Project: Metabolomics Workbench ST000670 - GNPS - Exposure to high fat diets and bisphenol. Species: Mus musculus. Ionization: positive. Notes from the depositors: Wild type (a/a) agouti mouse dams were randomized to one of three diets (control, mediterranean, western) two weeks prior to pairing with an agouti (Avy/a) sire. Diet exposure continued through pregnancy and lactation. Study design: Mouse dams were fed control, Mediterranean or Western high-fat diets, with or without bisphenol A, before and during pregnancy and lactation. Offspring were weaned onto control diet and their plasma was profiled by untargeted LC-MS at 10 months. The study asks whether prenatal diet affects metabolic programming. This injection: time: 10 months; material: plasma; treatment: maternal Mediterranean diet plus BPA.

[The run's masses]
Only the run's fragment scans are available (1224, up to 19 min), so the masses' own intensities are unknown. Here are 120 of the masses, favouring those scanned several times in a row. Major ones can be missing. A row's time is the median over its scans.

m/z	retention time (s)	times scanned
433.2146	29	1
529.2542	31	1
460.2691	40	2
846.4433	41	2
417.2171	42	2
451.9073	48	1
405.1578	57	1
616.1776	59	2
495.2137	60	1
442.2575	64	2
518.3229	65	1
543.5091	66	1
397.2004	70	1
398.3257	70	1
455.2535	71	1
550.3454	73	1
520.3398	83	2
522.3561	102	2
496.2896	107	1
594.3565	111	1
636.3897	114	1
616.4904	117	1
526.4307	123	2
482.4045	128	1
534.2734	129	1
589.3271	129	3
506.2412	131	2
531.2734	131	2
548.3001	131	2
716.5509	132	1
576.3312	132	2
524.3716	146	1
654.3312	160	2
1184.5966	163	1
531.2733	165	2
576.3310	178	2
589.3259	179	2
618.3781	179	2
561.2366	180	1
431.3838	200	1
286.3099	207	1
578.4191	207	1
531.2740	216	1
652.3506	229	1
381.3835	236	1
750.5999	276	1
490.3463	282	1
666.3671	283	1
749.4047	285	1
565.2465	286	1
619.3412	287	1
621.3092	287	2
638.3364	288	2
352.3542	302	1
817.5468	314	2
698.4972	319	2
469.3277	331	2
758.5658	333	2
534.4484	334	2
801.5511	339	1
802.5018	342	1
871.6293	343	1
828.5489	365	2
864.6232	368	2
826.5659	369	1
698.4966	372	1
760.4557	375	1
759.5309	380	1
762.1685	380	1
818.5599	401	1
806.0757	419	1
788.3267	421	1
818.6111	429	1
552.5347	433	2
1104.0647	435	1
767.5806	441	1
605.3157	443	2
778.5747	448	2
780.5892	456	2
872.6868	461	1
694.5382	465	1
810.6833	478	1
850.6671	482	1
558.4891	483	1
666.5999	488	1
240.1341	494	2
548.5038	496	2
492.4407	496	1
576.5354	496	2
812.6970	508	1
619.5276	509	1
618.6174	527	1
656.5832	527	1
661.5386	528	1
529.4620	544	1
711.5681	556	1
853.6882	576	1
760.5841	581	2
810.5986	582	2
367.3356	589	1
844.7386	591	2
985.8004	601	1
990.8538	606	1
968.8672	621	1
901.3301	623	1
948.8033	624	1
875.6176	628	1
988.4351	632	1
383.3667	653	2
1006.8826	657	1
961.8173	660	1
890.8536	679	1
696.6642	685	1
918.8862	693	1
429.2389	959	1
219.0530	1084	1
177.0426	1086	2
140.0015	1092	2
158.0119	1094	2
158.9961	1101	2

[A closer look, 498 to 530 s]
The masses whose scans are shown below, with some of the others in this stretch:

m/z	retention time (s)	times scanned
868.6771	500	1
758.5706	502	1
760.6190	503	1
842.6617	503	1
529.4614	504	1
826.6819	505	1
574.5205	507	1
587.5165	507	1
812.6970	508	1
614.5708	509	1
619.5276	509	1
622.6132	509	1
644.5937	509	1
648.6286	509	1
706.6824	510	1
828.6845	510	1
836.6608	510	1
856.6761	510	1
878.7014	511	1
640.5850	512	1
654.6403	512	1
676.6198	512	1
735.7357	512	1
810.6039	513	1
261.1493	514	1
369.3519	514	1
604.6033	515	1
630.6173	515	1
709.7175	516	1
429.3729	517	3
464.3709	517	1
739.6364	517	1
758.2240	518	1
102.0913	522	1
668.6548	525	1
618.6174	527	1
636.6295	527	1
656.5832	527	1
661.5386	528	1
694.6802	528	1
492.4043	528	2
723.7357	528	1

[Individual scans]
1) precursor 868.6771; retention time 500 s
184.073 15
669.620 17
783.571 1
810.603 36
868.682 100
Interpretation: Tentatively the lipid PC 42:3 (C50H94NO8P, [M+H]+). Confidence 0.63.

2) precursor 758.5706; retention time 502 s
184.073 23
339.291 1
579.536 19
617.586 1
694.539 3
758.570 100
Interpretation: PC 34:2, C42H80NO8P, [M+H]+; phosphatidylcholine by its class-specific fragments.

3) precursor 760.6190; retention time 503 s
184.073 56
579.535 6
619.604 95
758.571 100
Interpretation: Ion formula probably C43H87NO7P+. This scan alone may not settle the call. Confidence 0.71.

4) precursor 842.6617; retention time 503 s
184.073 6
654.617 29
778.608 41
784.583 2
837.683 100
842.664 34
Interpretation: Ion formula probably C48H93NO8P+. This scan alone may not settle the call.

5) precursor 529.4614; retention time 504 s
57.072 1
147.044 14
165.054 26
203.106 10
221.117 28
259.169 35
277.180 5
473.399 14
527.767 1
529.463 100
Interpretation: Losses from the precursor: C4H8 to 473.399. Tentatively CCCCCCCCCCCCCCCCCCOC(=O)C=Cc1cc(C(C)(C)C)c(O)c(C(C)(C)C)c1 or a related isomer (C35H60O3, [M+H]+). Confidence 0.67.

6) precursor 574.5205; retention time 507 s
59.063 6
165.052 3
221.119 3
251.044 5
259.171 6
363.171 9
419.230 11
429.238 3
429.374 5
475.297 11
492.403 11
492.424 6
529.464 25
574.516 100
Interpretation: Losses from the precursor: C2H7N to 529.464. The ion is C37H68NO3+. This scan alone may not settle the call.

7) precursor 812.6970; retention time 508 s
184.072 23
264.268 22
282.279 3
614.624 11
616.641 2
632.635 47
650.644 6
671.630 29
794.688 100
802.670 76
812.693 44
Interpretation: Likely formula C48H93NO8 ([M+H]+, ion C48H94NO8+). Confidence 0.96. Class: Sphingolipids.

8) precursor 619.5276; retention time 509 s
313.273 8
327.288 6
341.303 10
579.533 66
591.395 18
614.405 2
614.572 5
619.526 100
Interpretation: Ion formula probably C37H72NaO5+.

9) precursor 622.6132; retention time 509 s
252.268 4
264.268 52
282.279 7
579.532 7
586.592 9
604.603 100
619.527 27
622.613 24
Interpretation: The fragments point to ceramide: Cer 18:1;O2/22:0, C40H79NO3, [M+H]+.

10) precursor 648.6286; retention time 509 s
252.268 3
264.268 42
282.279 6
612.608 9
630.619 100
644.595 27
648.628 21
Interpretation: Fragments are those of a ceramide. Mass fits Cer 18:1;O2/24:1, C42H81NO3, as [M+H]+.

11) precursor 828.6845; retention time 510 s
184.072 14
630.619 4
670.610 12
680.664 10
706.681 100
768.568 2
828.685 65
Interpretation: Tentatively the lipid LPC 40:2 (C48H94NO7P, [M+H]+). This scan alone may not settle the call. Confidence 0.59.

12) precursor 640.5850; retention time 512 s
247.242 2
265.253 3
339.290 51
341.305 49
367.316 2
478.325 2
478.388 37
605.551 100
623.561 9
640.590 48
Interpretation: [M+NH4]+ of DG 18:0_18:1, C39H74O5 (rule-based lipid annotation).

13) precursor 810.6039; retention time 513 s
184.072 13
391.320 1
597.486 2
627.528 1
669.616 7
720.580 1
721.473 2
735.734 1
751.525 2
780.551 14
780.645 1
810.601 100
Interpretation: Losses from the precursor: C3H9N to 751.525. Likely formula C46H84NO8P ([M+H]+, ion C46H85NO8P+). Confidence 0.72. Class: Glycerophospholipids. This scan alone may not settle the call.

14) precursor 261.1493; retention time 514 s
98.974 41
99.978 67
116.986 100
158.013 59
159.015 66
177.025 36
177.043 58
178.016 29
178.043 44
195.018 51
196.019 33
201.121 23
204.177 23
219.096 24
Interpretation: The ion is C16H21O3+. Another ion of the same compound would help confirm this. Some main peaks are unassigned, so the spectrum may be mixed.

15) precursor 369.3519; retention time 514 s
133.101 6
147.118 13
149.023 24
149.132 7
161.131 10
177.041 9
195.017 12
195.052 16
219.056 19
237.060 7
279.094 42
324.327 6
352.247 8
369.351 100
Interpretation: The ion is C27H45+. This scan alone may not settle the call.

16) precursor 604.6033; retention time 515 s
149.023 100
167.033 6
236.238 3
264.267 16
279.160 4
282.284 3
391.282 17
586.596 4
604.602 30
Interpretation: Ion formula probably C40H78NO2+. Some main peaks are unassigned, so the spectrum may be mixed.

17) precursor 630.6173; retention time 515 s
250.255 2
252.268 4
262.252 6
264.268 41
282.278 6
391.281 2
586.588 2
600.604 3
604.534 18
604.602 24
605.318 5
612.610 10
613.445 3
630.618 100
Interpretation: Losses from the precursor: H2O to 612.610. Ion formula probably C42H80NO2+. This scan alone may not settle the call. Confidence 0.77.

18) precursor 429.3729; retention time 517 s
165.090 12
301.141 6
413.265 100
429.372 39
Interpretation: The ion is C29H49O2+. This scan alone may not settle the call. Some main peaks are unassigned, so the spectrum may be mixed.

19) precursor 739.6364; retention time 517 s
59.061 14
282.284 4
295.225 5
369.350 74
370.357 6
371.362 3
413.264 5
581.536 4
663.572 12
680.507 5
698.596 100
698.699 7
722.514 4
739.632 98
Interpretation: Ion formula probably C47H83N2O4+. Another ion of the same compound would help confirm this. Confidence 0.85.

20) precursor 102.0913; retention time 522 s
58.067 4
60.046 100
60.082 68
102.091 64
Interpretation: Ion formula probably C5H12NO+.

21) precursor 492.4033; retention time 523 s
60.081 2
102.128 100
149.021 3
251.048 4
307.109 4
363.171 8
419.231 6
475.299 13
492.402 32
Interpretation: The ion is C30H54NO4+. This scan alone may not settle the call. Confidence 0.92.

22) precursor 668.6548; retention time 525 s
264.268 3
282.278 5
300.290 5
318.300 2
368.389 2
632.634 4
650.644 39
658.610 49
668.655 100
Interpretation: Losses from the precursor: H2O to 650.644. The ion is C42H86NO4+.

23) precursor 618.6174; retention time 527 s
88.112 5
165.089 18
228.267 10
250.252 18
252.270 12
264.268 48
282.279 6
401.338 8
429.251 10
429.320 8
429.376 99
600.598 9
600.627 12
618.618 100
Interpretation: Ion formula probably C41H80NO2+.

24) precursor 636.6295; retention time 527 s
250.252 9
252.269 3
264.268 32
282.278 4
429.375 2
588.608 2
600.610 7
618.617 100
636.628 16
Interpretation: Lipid: Cer 18:1;O2/23:0 (C41H81NO3, [M+H]+).

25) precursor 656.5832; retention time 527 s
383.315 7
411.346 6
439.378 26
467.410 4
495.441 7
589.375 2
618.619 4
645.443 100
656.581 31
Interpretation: Level 3: TG 36:0 | C39H74O6 | [M+NH4]+.

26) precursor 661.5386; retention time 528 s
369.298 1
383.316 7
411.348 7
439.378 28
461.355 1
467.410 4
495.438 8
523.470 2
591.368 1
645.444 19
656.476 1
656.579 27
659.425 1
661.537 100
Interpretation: Elutes with scan 25, and together they fit one molecule, C39H74O6, as [M+NH4]+ there and [M+Na]+ here. That would make the ion C39H74NaO6+.

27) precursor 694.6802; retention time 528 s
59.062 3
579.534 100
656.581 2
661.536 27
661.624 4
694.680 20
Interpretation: Likely inorganic or metal-containing ion. Confidence 0.80.

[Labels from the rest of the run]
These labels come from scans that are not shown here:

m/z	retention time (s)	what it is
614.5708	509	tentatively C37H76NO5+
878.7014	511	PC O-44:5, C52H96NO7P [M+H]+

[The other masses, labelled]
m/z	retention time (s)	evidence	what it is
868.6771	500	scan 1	tentatively PC 42:3, C50H94NO8P [M+H]+
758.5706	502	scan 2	PC 34:2, C42H80NO8P [M+H]+
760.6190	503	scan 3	tentatively C43H87NO7P+
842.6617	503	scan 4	tentatively C48H93NO8P+
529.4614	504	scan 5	tentatively CCCCCCCCCCCCCCCCCCOC(=O)C=Cc1cc(C(C)(C)C)c(O)c(C(C)(C)C)c1 or an isomer, C35H60O3 [M+H]+, usually a lab contaminant
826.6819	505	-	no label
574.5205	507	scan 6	probably C37H68NO3+
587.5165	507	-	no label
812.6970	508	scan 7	probably C48H93NO8 [M+H]+
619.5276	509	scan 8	tentatively C37H72NaO5+
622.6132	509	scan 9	Cer 18:1;O2/22:0, C40H79NO3 [M+H]+
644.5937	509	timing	probably [M+Na]+ of the molecule that gives 622.6132 (Cer 18:1;O2/22:0)
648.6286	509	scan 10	Cer 18:1;O2/24:1, C42H81NO3 [M+H]+
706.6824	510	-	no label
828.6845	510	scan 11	tentatively LPC 40:2, C48H94NO7P [M+H]+
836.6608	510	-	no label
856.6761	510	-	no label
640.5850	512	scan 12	DG 18:0_18:1, C39H74O5 [M+NH4]+
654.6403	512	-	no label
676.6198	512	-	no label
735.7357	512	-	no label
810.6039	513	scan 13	probably C46H84NO8P [M+H]+
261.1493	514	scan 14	probably C16H21O3+ (the spectrum may be mixed)
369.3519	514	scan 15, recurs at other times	probably C27H45+ (perhaps background, or a peak's tail)
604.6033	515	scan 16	tentatively C40H78NO2+ (the spectrum may be mixed)
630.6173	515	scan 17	tentatively C42H80NO2+
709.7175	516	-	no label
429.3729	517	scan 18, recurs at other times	probably C29H49O2+ (the spectrum may be mixed) (perhaps background, or a peak's tail)
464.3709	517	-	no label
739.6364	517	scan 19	tentatively C47H83N2O4+
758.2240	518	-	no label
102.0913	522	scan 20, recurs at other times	tentatively C5H12NO+ (perhaps background, or a peak's tail)
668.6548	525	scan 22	probably C42H86NO4+
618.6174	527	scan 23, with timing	probably [M+H-H2O]+ of the molecule that gives 636.6295 (Cer 18:1;O2/23:0)
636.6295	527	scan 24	Cer 18:1;O2/23:0, C41H81NO3 [M+H]+
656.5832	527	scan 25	TG 36:0, C39H74O6 [M+NH4]+
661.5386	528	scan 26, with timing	probably [M+Na]+ of the molecule that gives 656.5832 (TG 36:0)
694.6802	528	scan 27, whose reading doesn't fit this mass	no label
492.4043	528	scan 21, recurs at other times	probably C30H54NO4+ (perhaps background, or a peak's tail)
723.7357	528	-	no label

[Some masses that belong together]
- At 509 s, 2 masses probably come from one molecule, Cer 18:1;O2/22:0 (C40H79NO3): 622.6132 [M+H]+ and 644.5937 [M+Na]+.
- At 527 s, 2 masses probably come from one molecule, Cer 18:1;O2/23:0 (C41H81NO3): 636.6295 [M+H]+ and 618.6174 [M+H-H2O]+.
- At 527 s, 2 masses probably come from one molecule, TG 36:0 (C39H74O6): 656.5832 [M+NH4]+ and 661.5386 [M+Na]+.